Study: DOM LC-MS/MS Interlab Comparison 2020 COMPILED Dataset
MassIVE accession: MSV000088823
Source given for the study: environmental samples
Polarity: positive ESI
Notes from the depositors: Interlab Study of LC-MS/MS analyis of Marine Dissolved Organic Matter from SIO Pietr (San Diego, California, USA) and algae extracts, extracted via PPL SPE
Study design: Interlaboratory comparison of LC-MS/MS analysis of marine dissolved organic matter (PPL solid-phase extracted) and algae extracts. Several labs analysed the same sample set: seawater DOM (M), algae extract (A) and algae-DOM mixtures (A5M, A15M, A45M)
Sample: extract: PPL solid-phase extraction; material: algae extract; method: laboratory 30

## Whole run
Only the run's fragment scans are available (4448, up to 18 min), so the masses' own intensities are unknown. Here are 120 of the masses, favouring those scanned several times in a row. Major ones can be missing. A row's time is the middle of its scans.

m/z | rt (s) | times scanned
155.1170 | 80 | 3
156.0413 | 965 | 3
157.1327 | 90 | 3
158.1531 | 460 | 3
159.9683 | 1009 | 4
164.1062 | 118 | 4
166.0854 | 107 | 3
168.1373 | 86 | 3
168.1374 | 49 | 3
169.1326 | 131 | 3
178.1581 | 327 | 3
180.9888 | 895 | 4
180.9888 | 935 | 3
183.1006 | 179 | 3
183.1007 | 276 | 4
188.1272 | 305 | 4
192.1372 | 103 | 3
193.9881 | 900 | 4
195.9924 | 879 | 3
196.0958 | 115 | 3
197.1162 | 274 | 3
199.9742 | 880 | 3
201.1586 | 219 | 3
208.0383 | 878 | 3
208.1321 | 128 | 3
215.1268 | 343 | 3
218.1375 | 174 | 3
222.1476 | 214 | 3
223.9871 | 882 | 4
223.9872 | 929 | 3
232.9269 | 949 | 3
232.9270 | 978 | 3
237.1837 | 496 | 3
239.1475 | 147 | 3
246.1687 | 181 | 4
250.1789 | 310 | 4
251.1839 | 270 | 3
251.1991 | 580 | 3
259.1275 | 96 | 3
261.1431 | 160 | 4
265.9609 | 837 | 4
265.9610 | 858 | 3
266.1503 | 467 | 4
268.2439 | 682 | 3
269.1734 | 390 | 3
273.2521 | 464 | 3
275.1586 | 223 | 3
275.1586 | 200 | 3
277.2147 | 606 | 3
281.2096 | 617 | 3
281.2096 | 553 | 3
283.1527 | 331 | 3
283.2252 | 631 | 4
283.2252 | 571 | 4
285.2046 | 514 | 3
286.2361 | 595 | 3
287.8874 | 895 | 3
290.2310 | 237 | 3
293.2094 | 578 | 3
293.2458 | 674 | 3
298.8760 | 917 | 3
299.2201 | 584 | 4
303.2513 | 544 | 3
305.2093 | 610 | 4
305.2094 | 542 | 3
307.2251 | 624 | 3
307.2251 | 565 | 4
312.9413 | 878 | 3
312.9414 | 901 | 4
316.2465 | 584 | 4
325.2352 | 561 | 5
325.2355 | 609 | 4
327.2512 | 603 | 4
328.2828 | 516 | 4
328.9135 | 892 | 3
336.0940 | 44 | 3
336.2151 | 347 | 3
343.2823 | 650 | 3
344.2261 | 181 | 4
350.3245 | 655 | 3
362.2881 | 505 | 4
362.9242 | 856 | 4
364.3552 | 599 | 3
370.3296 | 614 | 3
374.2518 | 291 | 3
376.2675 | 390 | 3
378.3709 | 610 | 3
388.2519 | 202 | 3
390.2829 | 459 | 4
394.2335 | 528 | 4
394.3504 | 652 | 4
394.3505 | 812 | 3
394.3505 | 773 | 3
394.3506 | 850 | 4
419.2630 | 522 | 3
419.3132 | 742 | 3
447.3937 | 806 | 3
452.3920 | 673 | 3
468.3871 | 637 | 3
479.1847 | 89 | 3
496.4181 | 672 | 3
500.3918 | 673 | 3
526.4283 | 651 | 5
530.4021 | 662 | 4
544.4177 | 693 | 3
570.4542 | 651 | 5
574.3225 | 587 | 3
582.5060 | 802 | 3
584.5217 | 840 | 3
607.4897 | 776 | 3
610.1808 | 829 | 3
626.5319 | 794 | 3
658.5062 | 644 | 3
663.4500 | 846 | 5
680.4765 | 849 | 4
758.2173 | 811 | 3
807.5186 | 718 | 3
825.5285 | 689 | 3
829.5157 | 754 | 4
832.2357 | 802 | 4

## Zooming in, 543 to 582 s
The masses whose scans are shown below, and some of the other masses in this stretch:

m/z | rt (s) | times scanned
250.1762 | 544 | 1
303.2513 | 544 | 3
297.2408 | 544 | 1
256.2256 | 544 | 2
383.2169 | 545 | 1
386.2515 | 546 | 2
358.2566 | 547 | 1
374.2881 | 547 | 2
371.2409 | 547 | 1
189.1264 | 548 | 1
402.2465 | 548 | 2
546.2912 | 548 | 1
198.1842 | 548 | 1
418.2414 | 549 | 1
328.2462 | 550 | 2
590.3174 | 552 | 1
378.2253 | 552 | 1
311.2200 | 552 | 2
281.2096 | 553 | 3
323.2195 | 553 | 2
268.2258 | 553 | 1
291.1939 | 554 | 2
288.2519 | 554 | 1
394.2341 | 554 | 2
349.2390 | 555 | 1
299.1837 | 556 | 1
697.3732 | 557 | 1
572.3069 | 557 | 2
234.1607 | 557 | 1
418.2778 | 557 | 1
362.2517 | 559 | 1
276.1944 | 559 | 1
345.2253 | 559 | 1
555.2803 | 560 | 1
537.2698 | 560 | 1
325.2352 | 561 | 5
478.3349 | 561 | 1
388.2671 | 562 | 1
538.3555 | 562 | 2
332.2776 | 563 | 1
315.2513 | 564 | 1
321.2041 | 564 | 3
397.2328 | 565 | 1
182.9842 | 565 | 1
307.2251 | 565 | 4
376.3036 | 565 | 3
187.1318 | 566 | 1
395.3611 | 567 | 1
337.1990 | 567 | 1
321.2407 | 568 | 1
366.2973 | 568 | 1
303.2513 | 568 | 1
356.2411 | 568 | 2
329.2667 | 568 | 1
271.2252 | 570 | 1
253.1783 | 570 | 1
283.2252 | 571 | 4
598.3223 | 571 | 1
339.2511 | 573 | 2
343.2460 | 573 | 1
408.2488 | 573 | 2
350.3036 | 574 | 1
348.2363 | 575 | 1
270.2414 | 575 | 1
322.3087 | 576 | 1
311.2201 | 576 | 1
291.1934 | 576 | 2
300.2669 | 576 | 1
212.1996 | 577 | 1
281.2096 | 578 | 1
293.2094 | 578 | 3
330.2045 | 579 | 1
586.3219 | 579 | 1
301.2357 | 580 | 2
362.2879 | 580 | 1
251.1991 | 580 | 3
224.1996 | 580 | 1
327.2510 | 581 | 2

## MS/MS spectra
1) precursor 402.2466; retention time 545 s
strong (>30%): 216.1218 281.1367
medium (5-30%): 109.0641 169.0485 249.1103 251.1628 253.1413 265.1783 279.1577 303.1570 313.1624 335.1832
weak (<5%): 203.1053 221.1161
The ion is C20H36NO7+. Some main peaks are unassigned, so the spectrum may be mixed.

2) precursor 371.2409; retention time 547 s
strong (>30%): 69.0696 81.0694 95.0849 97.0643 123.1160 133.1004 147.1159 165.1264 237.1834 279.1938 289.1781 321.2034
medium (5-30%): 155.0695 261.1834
C20H35O6+; most likely C20H34O6 as [M+H]+. No structure assigned.
Peak formulas, by exact mass:
m/z 69.0696 C5H9+
m/z 81.0694 C6H9+
m/z 95.0849 C7H11+
m/z 97.0643 C6H9O+
m/z 123.1160 C9H15+
m/z 133.1004 C10H13+
m/z 147.1159 C11H15+
m/z 155.0695 C8H11O3+
m/z 165.1264 C11H17O+
m/z 237.1834 C15H25O2+ (loss of C5H10O4)
m/z 261.1834 C17H25O2+
m/z 279.1938 C17H27O3+ (loss of C3H8O3)
m/z 289.1781 C18H25O3+
m/z 321.2034 C19H29O4+

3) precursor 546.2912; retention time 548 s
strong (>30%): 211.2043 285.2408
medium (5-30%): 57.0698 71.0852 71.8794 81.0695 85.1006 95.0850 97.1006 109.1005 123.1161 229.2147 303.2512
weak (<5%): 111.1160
Tentatively the lipid SQMG 14:0 (C23H44O11S, [M+NH4]+).
Peak formulas, by exact mass:
m/z 57.0698 C4H9+
m/z 71.0852 C5H11+
m/z 81.0695 C6H9+
m/z 85.1006 C6H13+
m/z 95.0850 C7H11+
m/z 97.1006 C7H13+
m/z 109.1005 C8H13+
m/z 123.1161 C9H15+
m/z 211.2043 C14H27O+
m/z 229.2147 C14H29O2+
m/z 285.2408 C17H33O3+
m/z 303.2512 C17H35O4+

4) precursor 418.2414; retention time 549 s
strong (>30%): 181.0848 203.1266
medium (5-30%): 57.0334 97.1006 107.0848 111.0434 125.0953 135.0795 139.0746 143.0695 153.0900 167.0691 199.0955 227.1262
C20H36NO8+; most likely C20H32O8 as [M+NH4]+. No structure assigned.
Peak formulas, by exact mass:
m/z 57.0334 C3H5O+
m/z 97.1006 C7H13+
m/z 107.0848 C8H11+
m/z 111.0434 C6H7O2+
m/z 125.0953 C8H13O+
m/z 135.0795 C9H11O+
m/z 139.0746 C8H11O2+
m/z 143.0695 C7H11O3+
m/z 153.0900 C9H13O2+
m/z 167.0691 C9H11O3+
m/z 181.0848 C10H13O3+
m/z 199.0955 C10H15O4+
m/z 203.1266 C10H19O4+
m/z 227.1262 C12H19O4+ (loss of C8H17NO4)

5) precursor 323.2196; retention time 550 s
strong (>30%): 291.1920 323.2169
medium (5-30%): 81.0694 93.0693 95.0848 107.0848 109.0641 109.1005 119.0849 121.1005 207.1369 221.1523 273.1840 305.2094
Losses from the precursor: H2O to 305.2094. By mass alone: 121.1005 C9H13+, 119.0849 C9H11+, 109.1005 C8H13+, 109.0641 C7H9O+, 107.0848 C8H11+, 95.0848 C7H11+, 93.0693 C7H9+, 81.0694 C6H9+. Formula: undetermined. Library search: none.

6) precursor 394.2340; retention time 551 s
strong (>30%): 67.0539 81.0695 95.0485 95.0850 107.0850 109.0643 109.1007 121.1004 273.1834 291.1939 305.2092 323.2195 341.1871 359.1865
Ion formula probably C19H37ClNO5+.
Peak formulas, by exact mass:
m/z 67.0539 C5H7+
m/z 81.0695 C6H9+
m/z 95.0485 C6H7O+
m/z 95.0850 C7H11+
m/z 107.0850 C8H11+
m/z 109.0643 C7H9O+
m/z 109.1007 C8H13+
m/z 121.1004 C9H13+

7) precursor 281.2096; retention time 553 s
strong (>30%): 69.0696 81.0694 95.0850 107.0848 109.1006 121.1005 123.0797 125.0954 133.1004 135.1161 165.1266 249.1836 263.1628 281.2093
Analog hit: FA 18:3;O2 | [M+H-H2O]+ | delta -12.0000 | -C. (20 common, 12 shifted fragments) That gives C17H29O3+. The link is tentative.
Peak formulas, by exact mass:
m/z 69.0696 C5H9+
m/z 81.0694 C6H9+
m/z 95.0850 C7H11+ (loss of C10H18O3)
m/z 107.0848 C8H11+ (loss of C9H18O3)
m/z 109.1006 C8H13+ (loss of C9H16O3)
m/z 121.1005 C9H13+ (loss of C8H16O3)
m/z 123.0797 C8H11O+ (loss of C9H18O2)
m/z 125.0954 C8H13O+ (loss of C9H16O2)
m/z 133.1004 C10H13+ (loss of C7H16O3)
m/z 135.1161 C10H15+ (loss of C7H14O3)
m/z 165.1266 C11H17O+ (loss of C6H12O2)
m/z 281.2093 C17H29O3+ precursor

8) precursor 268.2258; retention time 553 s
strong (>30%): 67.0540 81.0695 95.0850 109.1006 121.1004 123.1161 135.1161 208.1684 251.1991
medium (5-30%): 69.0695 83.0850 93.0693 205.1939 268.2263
The ion is C16H30NO2+.
Peak formulas, by exact mass:
m/z 67.0540 C5H7+
m/z 69.0695 C5H9+ (loss of C11H21NO2)
m/z 81.0695 C6H9+ (loss of C10H21NO2)
m/z 83.0850 C6H11+ (loss of C10H19NO2)
m/z 93.0693 C7H9+ (loss of C9H21NO2)
m/z 95.0850 C7H11+ (loss of C9H19NO2)
m/z 109.1006 C8H13+ (loss of C8H17NO2)
m/z 121.1004 C9H13+ (loss of C7H17NO2)
m/z 123.1161 C9H15+ (loss of C7H15NO2)
m/z 135.1161 C10H15+ (loss of C6H15NO2)
m/z 205.1939 C15H25+ (loss of CH5NO2)
m/z 208.1684 C13H22NO+ (loss of C3H8O)
m/z 251.1991 C16H27O2+ (loss of NH3)
m/z 268.2263 C16H30NO2+ precursor

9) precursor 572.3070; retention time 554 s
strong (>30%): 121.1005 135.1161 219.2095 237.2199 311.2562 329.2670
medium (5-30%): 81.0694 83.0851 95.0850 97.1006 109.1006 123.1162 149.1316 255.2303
Probably SQMG 16:1, C25H46O11S, as [M+NH4]+.
Peak formulas, by exact mass:
m/z 81.0694 C6H9+
m/z 83.0851 C6H11+
m/z 95.0850 C7H11+
m/z 97.1006 C7H13+
m/z 109.1006 C8H13+
m/z 121.1005 C9H13+
m/z 123.1162 C9H15+
m/z 135.1161 C10H15+
m/z 149.1316 C11H17+
m/z 219.2095 C16H27+
m/z 237.2199 C16H29O+
m/z 255.2303 C16H31O2+
m/z 311.2562 C19H35O3+
m/z 329.2670 C19H37O4+

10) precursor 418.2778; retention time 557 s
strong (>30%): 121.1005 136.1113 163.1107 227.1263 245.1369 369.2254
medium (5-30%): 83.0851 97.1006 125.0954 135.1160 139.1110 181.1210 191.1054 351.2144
The ion is C21H40NO7+.
Peak formulas, by exact mass:
m/z 83.0851 C6H11+
m/z 97.1006 C7H13+
m/z 121.1005 C9H13+
m/z 125.0954 C8H13O+
m/z 135.1160 C10H15+
m/z 139.1110 C9H15O+
m/z 163.1107 C11H15O+
m/z 181.1210 C11H17O2+
m/z 191.1054 C12H15O2+
m/z 227.1263 C12H19O4+ (loss of C9H21NO3)
m/z 245.1369 C12H21O5+ (loss of C9H19NO2)
m/z 351.2144 C20H31O5+
m/z 369.2254 C20H33O6+

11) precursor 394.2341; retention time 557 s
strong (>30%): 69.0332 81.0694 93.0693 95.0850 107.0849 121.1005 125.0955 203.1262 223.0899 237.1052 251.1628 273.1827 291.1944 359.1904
Ion formula probably C19H37ClNO5+. A better scan would help confirm this.
Peak formulas, by exact mass:
m/z 69.0332 C4H5O+
m/z 81.0694 C6H9+
m/z 93.0693 C7H9+
m/z 95.0850 C7H11+
m/z 107.0849 C8H11+
m/z 121.1005 C9H13+
m/z 125.0955 C8H13O+
m/z 203.1262 C10H19O4+ (loss of C9H18ClNO)

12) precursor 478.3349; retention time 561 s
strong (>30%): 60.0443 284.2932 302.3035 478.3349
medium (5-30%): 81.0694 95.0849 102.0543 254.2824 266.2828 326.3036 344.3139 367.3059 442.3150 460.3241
The ion is C24H48NO8+.
Peak formulas, by exact mass:
m/z 60.0443 C2H6NO+
m/z 81.0694 C6H9+
m/z 95.0849 C7H11+
m/z 102.0543 C4H8NO2+
m/z 254.2824 C17H36N+
m/z 266.2828 C18H36N+
m/z 284.2932 C18H38NO+ (loss of C6H10O7)
m/z 302.3035 C18H40NO2+ (loss of C6H8O6)
m/z 326.3036 C20H40NO2+ (loss of C4H8O6)
m/z 344.3139 C20H42NO3+ (loss of C4H6O5)
m/z 442.3150 C24H44NO6+ (loss of 2 H2O)
m/z 460.3241 C24H46NO7+ (loss of H2O)
m/z 478.3349 C24H48NO8+ precursor

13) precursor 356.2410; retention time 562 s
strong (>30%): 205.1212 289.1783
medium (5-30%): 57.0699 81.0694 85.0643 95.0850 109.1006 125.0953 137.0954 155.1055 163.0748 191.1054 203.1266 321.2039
C19H34NO5+; most likely C19H30O5 as [M+NH4]+. No structure assigned.
Peak formulas, by exact mass:
m/z 57.0699 C4H9+
m/z 81.0694 C6H9+
m/z 85.0643 C5H9O+
m/z 95.0850 C7H11+
m/z 109.1006 C8H13+
m/z 125.0953 C8H13O+
m/z 137.0954 C9H13O+
m/z 155.1055 C9H15O2+
m/z 163.0748 C10H11O2+
m/z 191.1054 C12H15O2+
m/z 203.1266 C10H19O4+ (loss of C9H15NO)
m/z 289.1783 C18H25O3+
m/z 321.2039 C19H29O4+ (loss of H2O + NH3)

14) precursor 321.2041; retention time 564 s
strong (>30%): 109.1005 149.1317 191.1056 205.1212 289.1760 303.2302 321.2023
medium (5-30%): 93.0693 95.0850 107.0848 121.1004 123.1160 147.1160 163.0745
The ion is C19H29O4+.
Peak formulas, by exact mass:
m/z 93.0693 C7H9+
m/z 95.0850 C7H11+
m/z 107.0848 C8H11+
m/z 109.1005 C8H13+
m/z 121.1004 C9H13+
m/z 123.1160 C9H15+ (loss of C10H14O4)
m/z 147.1160 C11H15+ (loss of C8H14O4)
m/z 149.1317 C11H17+ (loss of C8H12O4)
m/z 163.0745 C10H11O2+ (loss of C9H18O2)
m/z 191.1056 C12H15O2+ (loss of C7H14O2)
m/z 205.1212 C13H17O2+ (loss of C6H12O2)
m/z 321.2023 C19H29O4+ precursor

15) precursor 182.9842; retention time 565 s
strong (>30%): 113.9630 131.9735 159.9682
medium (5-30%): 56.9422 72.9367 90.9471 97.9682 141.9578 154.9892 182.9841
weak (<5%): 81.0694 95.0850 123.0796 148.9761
Likely inorganic or metal-containing ion.

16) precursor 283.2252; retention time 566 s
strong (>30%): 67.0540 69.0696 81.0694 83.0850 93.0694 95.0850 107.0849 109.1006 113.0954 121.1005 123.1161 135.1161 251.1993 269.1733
C17H31O3+; most likely C17H30O3 as [M+H]+. No structure assigned.
Peak formulas, by exact mass:
m/z 67.0540 C5H7+
m/z 69.0696 C5H9+
m/z 81.0694 C6H9+
m/z 83.0850 C6H11+
m/z 93.0694 C7H9+ (loss of C10H22O3)
m/z 95.0850 C7H11+ (loss of C10H20O3)
m/z 107.0849 C8H11+ (loss of C9H20O3)
m/z 109.1006 C8H13+ (loss of C9H18O3)
m/z 113.0954 C7H13O+ (loss of C10H18O2)
m/z 121.1005 C9H13+ (loss of C8H18O3)
m/z 123.1161 C9H15+ (loss of C8H16O3)
m/z 135.1161 C10H15+ (loss of C7H16O3)
m/z 251.1993 C16H27O2+ (loss of CH4O)

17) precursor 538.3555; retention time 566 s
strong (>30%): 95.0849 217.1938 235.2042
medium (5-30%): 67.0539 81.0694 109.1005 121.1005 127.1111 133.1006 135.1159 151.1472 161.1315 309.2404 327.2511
C26H52NO10+; most likely C26H48O10 as [M+NH4]+. No structure assigned.
Peak formulas, by exact mass:
m/z 67.0539 C5H7+
m/z 81.0694 C6H9+
m/z 95.0849 C7H11+
m/z 109.1005 C8H13+
m/z 121.1005 C9H13+
m/z 127.1111 C8H15O+
m/z 133.1006 C10H13+
m/z 135.1159 C10H15+
m/z 151.1472 C11H19+
m/z 161.1315 C12H17+
m/z 217.1938 C16H25+
m/z 235.2042 C16H27O+
m/z 327.2511 C19H35O4+

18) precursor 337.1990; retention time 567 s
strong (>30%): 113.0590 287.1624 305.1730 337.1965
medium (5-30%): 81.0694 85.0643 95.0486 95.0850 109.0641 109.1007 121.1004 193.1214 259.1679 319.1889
Ion formula probably C19H29O5+.
Peak formulas, by exact mass:
m/z 81.0694 C6H9+
m/z 85.0643 C5H9O+
m/z 95.0486 C6H7O+
m/z 95.0850 C7H11+
m/z 109.0641 C7H9O+
m/z 109.1007 C8H13+
m/z 113.0590 C6H9O2+
m/z 121.1004 C9H13+
m/z 193.1214 C12H17O2+ (loss of C7H12O3)
m/z 259.1679 C17H23O2+ (loss of C2H6O3)
m/z 287.1624 C18H23O3+
m/z 305.1730 C18H25O4+ (loss of CH4O)
m/z 319.1889 C19H27O4+ (loss of H2O)
m/z 337.1965 C19H29O5+ precursor

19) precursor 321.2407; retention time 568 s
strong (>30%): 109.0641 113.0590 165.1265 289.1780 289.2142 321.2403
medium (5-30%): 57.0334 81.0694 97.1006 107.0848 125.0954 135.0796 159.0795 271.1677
C20H33O3+; most likely C20H32O3 as [M+H]+. No structure assigned.
Peak formulas, by exact mass:
m/z 57.0334 C3H5O+
m/z 81.0694 C6H9+
m/z 97.1006 C7H13+
m/z 107.0848 C8H11+
m/z 109.0641 C7H9O+
m/z 113.0590 C6H9O2+
m/z 125.0954 C8H13O+ (loss of C12H20O2)
m/z 135.0796 C9H11O+ (loss of C11H22O2)
m/z 159.0795 C11H11O+
m/z 165.1265 C11H17O+ (loss of C9H16O2)
m/z 289.2142 C19H29O2+ (loss of CH4O)
m/z 321.2403 C20H33O3+ precursor

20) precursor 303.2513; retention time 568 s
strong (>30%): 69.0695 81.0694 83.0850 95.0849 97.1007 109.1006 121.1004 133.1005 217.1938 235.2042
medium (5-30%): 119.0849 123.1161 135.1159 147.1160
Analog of Nephrosteranic acid (CCCCCCCCCCCC1OC(=O)C(C)C1C(=O)O); mass difference +4.0313, +H4. 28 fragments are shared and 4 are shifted. So [M+H]+ of C17H34O4. Likely change: four more hydrogens. The link is tentative.
Peak formulas, by exact mass:
m/z 69.0695 C5H9+
m/z 81.0694 C6H9+
m/z 83.0850 C6H11+
m/z 95.0849 C7H11+
m/z 97.1007 C7H13+
m/z 109.1006 C8H13+
m/z 119.0849 C9H11+
m/z 121.1004 C9H13+
m/z 123.1161 C9H15+
m/z 133.1005 C10H13+
m/z 135.1159 C10H15+
m/z 147.1160 C11H15+
m/z 217.1938 C16H25+
m/z 235.2042 C16H27O+

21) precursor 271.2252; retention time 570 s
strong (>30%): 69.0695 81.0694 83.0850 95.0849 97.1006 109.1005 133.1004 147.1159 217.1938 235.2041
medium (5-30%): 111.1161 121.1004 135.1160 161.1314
Level 3: related to the [M+H]+ ion of 16-hydroxypalmitic acid, O=C(O)CCCCCCCCCCCCCCCO, with -H2 (-2.0157 Da). 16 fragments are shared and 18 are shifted. So [M+H]+ of C16H30O3. Likely change: two fewer hydrogens (one more ring or double bond). The link is tentative.
Peak formulas, by exact mass:
m/z 69.0695 C5H9+
m/z 81.0694 C6H9+ (loss of C10H22O3)
m/z 83.0850 C6H11+ (loss of C10H20O3)
m/z 95.0849 C7H11+ (loss of C9H20O3)
m/z 97.1006 C7H13+ (loss of C9H18O3)
m/z 109.1005 C8H13+ (loss of C8H18O3)
m/z 111.1161 C8H15+ (loss of C8H16O3)
m/z 121.1004 C9H13+
m/z 133.1004 C10H13+
m/z 135.1160 C10H15+
m/z 147.1159 C11H15+
m/z 217.1938 C16H25+ (loss of 3 H2O)
m/z 235.2041 C16H27O+ (loss of 2 H2O)

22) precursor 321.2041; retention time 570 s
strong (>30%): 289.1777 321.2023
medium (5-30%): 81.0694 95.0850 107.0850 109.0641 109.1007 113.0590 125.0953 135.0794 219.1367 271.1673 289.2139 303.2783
C19H29O4+; most likely C19H28O4 as [M+H]+. No structure assigned.
Peak formulas, by exact mass:
m/z 81.0694 C6H9+
m/z 95.0850 C7H11+
m/z 107.0850 C8H11+
m/z 109.0641 C7H9O+
m/z 109.1007 C8H13+
m/z 113.0590 C6H9O2+
m/z 125.0953 C8H13O+ (loss of C11H16O3)
m/z 135.0794 C9H11O+ (loss of C10H18O3)
m/z 219.1367 C14H19O2+ (loss of C5H10O2)
m/z 271.1673 C18H23O2+
m/z 289.1777 C18H25O3+ (loss of CH4O)
m/z 321.2023 C19H29O4+ precursor
Ranked candidates for C19H28O4 [M+H]+:
CCC1=C(C=CC(=O)CCCCCCCC(=O)OC)CCC1=O, p=0.20
something else, p=0.80

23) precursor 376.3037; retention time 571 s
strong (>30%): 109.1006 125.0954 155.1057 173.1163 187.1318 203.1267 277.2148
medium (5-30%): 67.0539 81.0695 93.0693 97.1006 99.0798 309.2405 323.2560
C20H42NO5+; most likely C20H38O5 as [M+NH4]+. No structure assigned. Class: Fatty Acyls.
Peak formulas, by exact mass:
m/z 67.0539 C5H7+
m/z 81.0695 C6H9+
m/z 93.0693 C7H9+
m/z 97.1006 C7H13+
m/z 99.0798 C6H11O+
m/z 109.1006 C8H13+
m/z 125.0954 C8H13O+
m/z 155.1057 C9H15O2+
m/z 173.1163 C9H17O3+
m/z 187.1318 C10H19O3+ (loss of C10H23NO2)
m/z 203.1267 C10H19O4+ (loss of C10H23NO)
m/z 277.2148 C18H29O2+
m/z 309.2405 C19H33O3+
m/z 323.2560 C20H35O3+ (loss of 2 H2O + NH3)

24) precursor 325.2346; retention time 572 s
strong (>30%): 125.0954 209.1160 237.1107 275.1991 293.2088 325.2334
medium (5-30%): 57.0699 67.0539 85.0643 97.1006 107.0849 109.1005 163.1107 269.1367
Losses from the precursor: CH4O to 293.2088. By mass alone: 163.1107 C11H15O+, 125.0954 C8H13O+, 109.1005 C8H13+, 107.0849 C8H11+, 97.1006 C7H13+, 85.0643 C5H9O+, 67.0539 C5H7+, 57.0699 C4H9+. Formula: undetermined. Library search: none.

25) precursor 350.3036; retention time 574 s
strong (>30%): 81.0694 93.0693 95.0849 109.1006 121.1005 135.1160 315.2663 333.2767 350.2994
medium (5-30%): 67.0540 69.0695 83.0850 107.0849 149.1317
The ion is C22H40NO2+.
Peak formulas, by exact mass:
m/z 67.0540 C5H7+
m/z 69.0695 C5H9+
m/z 81.0694 C6H9+
m/z 83.0850 C6H11+
m/z 93.0693 C7H9+
m/z 95.0849 C7H11+
m/z 107.0849 C8H11+
m/z 109.1006 C8H13+
m/z 121.1005 C9H13+
m/z 135.1160 C10H15+
m/z 149.1317 C11H17+
m/z 315.2663 C22H35O+ (loss of H2O + NH3)
m/z 333.2767 C22H37O2+ (loss of NH3)
m/z 350.2994 C22H40NO2+ precursor

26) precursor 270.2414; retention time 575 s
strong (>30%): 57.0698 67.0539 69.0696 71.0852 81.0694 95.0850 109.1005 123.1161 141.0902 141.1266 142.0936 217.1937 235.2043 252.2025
The ion is C16H32NO2+.
Peak formulas, by exact mass:
m/z 57.0698 C4H9+
m/z 67.0539 C5H7+
m/z 69.0696 C5H9+
m/z 71.0852 C5H11+ (loss of C11H21NO2)
m/z 81.0694 C6H9+ (loss of C10H23NO2)
m/z 95.0850 C7H11+ (loss of C9H21NO2)
m/z 109.1005 C8H13+ (loss of C8H19NO2)
m/z 123.1161 C9H15+ (loss of C7H17NO2)
m/z 141.0902 C8H13O2+ (loss of C8H19N)
m/z 141.1266 C9H17O+ (loss of C7H15NO)
m/z 217.1937 C16H25+ (loss of 2 H2O + NH3)
m/z 235.2043 C16H27O+ (loss of H2O + NH3)

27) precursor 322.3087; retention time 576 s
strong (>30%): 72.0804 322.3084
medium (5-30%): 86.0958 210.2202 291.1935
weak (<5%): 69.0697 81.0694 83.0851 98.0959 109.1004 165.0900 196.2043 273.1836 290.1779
The ion is C21H40NO+.
Peak formulas, by exact mass:
m/z 72.0804 C4H10N+
m/z 81.0694 C6H9+
m/z 86.0958 C5H12N+
m/z 210.2202 C14H28N+ (loss of C7H12O)
m/z 322.3084 C21H40NO+ precursor

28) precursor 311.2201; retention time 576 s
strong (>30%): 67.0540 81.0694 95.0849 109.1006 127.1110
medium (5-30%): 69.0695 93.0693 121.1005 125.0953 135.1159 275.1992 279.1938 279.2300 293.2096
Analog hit: FA 18:2;O | [M+H]+ | delta +13.9793 | +O -H2. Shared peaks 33, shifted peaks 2. Likely C18H30O4, observed as [M+H]+. Most simply CH2 oxidized to a carbonyl, position undetermined. The link is tentative.
Peak formulas, by exact mass:
m/z 67.0540 C5H7+
m/z 69.0695 C5H9+
m/z 81.0694 C6H9+
m/z 93.0693 C7H9+
m/z 95.0849 C7H11+
m/z 109.1006 C8H13+
m/z 121.1005 C9H13+ (loss of C9H18O4)
m/z 125.0953 C8H13O+ (loss of C10H18O3)
m/z 135.1159 C10H15+ (loss of C8H16O4)
m/z 275.1992 C18H27O2+ (loss of 2 H2O)
m/z 293.2096 C18H29O3+ (loss of H2O)

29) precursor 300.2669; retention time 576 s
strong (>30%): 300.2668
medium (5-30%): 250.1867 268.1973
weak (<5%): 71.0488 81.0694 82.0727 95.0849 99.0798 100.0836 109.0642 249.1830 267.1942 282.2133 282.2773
Ion formula probably C21H34N+. Another ion of the same compound would help confirm this.

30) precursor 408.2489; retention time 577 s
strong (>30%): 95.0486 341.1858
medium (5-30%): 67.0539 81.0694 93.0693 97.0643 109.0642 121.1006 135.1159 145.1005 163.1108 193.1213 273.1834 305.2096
Ion formula probably C20H39ClNO5+.
Peak formulas, by exact mass:
m/z 67.0539 C5H7+
m/z 81.0694 C6H9+
m/z 93.0693 C7H9+
m/z 95.0486 C6H7O+
m/z 97.0643 C6H9O+
m/z 109.0642 C7H9O+
m/z 121.1006 C9H13+
m/z 135.1159 C10H15+
m/z 145.1005 C11H13+
m/z 163.1108 C11H15O+
m/z 193.1213 C12H17O2+
m/z 341.1858 C19H30ClO3+

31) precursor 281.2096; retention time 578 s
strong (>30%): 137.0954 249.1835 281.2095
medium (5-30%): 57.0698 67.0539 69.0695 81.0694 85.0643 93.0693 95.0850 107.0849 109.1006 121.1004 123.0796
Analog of FA 18:3;O; mass difference -14.0157, -CH2. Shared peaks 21, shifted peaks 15. Ion C17H29O3+, neutral C17H28O3. The formula is firmer than the structure.
Peak formulas, by exact mass:
m/z 57.0698 C4H9+
m/z 67.0539 C5H7+
m/z 69.0695 C5H9+
m/z 81.0694 C6H9+
m/z 85.0643 C5H9O+ (loss of C12H20O2)
m/z 93.0693 C7H9+ (loss of C10H20O3)
m/z 95.0850 C7H11+ (loss of C10H18O3)
m/z 107.0849 C8H11+ (loss of C9H18O3)
m/z 109.1006 C8H13+ (loss of C9H16O3)
m/z 121.1004 C9H13+ (loss of C8H16O3)
m/z 123.0796 C8H11O+ (loss of C9H18O2)
m/z 137.0954 C9H13O+ (loss of C8H16O2)
m/z 281.2095 C17H29O3+ precursor

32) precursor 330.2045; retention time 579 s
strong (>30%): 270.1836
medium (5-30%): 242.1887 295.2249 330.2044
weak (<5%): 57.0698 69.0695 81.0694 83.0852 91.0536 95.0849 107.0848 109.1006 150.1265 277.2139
C20H28NO3+; most likely C20H27NO3 as [M+H]+. No structure assigned.
Peak formulas, by exact mass:
m/z 242.1887 C17H24N+ (loss of C3H4O3)
m/z 270.1836 C18H24NO+ (loss of C2H4O2)
m/z 330.2044 C20H28NO3+ precursor

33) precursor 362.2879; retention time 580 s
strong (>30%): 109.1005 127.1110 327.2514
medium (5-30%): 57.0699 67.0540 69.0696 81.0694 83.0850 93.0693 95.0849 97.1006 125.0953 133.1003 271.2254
C19H40NO5+; most likely C19H36O5 as [M+NH4]+. No structure assigned.
Peak formulas, by exact mass:
m/z 57.0699 C4H9+
m/z 67.0540 C5H7+
m/z 69.0696 C5H9+
m/z 81.0694 C6H9+
m/z 83.0850 C6H11+
m/z 93.0693 C7H9+
m/z 95.0849 C7H11+
m/z 97.1006 C7H13+
m/z 109.1005 C8H13+
m/z 125.0953 C8H13O+
m/z 127.1110 C8H15O+
m/z 133.1003 C10H13+
m/z 271.2254 C16H31O3+ (loss of C3H9NO2)
m/z 327.2514 C19H35O4+ (loss of H2O + NH3)

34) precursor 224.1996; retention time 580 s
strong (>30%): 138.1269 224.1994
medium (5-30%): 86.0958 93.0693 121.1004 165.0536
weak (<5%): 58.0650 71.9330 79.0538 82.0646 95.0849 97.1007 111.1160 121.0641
C14H26NO+; most likely C14H25NO as [M+H]+. No structure assigned.
Peak formulas, by exact mass:
m/z 86.0958 C5H12N+ (loss of C9H14O)
m/z 93.0693 C7H9+ (loss of C7H17NO)
m/z 121.1004 C9H13+ (loss of C5H13NO)
m/z 138.1269 C9H16N+ (loss of C5H10O)
m/z 224.1994 C14H26NO+ precursor

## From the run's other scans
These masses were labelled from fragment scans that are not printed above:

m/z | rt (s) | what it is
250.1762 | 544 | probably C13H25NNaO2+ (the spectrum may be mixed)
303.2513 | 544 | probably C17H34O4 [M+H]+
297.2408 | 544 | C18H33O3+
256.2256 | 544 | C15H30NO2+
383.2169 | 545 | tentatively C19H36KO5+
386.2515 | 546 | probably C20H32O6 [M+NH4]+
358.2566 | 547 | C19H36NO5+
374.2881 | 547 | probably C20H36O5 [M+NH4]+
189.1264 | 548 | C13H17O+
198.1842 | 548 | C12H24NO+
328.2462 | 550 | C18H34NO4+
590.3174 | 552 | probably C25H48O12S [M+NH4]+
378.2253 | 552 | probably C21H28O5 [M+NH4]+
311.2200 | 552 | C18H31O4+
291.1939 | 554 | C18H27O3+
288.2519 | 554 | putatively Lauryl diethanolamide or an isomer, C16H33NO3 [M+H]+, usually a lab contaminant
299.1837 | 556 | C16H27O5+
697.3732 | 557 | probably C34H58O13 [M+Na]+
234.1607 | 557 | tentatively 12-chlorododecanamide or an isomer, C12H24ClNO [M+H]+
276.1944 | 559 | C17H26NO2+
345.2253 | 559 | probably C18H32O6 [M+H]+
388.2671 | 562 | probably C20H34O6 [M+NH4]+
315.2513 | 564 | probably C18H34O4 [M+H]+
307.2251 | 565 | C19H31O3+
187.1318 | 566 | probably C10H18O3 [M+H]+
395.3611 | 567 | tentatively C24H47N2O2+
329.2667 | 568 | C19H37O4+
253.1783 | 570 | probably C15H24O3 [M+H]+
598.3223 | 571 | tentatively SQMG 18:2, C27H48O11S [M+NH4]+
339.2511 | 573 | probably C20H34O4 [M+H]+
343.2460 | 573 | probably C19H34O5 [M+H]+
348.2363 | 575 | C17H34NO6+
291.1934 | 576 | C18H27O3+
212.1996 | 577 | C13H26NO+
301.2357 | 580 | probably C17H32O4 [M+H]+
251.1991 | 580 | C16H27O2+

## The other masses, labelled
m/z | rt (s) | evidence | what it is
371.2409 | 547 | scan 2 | probably C20H34O6 [M+H]+
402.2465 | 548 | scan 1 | probably C20H36NO7+ (the spectrum may be mixed)
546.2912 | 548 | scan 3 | tentatively SQMG 14:0, C23H44O11S [M+NH4]+
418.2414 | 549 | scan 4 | probably C20H32O8 [M+NH4]+
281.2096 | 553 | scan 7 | C17H29O3+
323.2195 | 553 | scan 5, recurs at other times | unassigned (perhaps background, or a peak's tail)
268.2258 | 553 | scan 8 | C16H30NO2+
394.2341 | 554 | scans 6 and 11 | tentatively C19H37ClNO5+
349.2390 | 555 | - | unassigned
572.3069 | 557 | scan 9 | likely SQMG 16:1, C25H46O11S [M+NH4]+
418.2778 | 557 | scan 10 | C21H40NO7+
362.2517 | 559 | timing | probably [M+NH4]+ of the molecule that gives 345.2253 (C18H32O6)
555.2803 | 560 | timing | probably [M+H]+ of the molecule that gives 572.3069 (likely SQMG 16:1)
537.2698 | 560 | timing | probably [M+H-H2O]+ of the molecule that gives 572.3069 (likely SQMG 16:1)
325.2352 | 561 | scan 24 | unassigned
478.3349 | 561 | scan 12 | C24H48NO8+
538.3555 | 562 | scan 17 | probably C26H48O10 [M+NH4]+
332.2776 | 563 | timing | probably [M+NH4]+ of the molecule that gives 315.2513 (C18H34O4)
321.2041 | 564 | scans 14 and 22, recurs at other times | probably C19H28O4 [M+H]+ (perhaps background, or a peak's tail)
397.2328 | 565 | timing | probably [M+K]+ of the molecule that gives 376.3036 (C20H38O5)
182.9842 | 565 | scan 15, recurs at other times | probably an inorganic or metal-containing ion (perhaps background, or a peak's tail)
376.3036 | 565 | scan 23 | probably C20H38O5 [M+NH4]+
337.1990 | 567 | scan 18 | tentatively C19H29O5+
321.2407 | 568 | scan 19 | probably C20H32O3 [M+H]+
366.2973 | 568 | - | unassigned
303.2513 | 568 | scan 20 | probably C17H34O4 [M+H]+
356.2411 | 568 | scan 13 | probably C19H30O5 [M+NH4]+
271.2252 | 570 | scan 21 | probably C16H30O3 [M+H]+
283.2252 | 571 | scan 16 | probably C17H30O3 [M+H]+
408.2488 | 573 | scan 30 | tentatively C20H39ClNO5+
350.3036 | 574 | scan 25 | C22H40NO2+
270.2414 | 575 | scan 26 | C16H32NO2+
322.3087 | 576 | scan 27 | C21H40NO+
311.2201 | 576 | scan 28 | probably C18H30O4 [M+H]+
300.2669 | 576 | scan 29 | tentatively C21H34N+
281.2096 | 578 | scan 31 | C17H29O3+
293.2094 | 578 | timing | probably [M+H-H2O]+ of the molecule that gives 311.2201 (C18H30O4)
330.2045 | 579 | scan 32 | probably C20H27NO3 [M+H]+
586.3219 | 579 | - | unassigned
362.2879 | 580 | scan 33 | probably C19H36O5 [M+NH4]+
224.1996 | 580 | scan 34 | probably C14H25NO [M+H]+
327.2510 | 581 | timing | probably [M+H-H2O]+ of the molecule that gives 362.2879 (C19H36O5)

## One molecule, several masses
- At 557 s, 3 masses probably come from one molecule, likely SQMG 16:1 (C25H46O11S): 572.3069 [M+NH4]+, 555.2803 [M+H]+ and 537.2698 [M+H-H2O]+.
- At 559 s, 2 masses probably come from one molecule, C18H32O6: 345.2253 [M+H]+ and 362.2517 [M+NH4]+.
- At 564 s, 2 masses probably come from one molecule, C18H34O4: 315.2513 [M+H]+ and 332.2776 [M+NH4]+.
- At 565 s, 2 masses probably come from one molecule, C20H38O5: 376.3036 [M+NH4]+ and 397.2328 [M+K]+.
- At 576 s, 2 masses probably come from one molecule, C18H30O4: 311.2201 [M+H]+ and 293.2094 [M+H-H2O]+.
- At 580 s, 2 masses probably come from one molecule, C19H36O5: 362.2879 [M+NH4]+ and 327.2510 [M+H-H2O]+.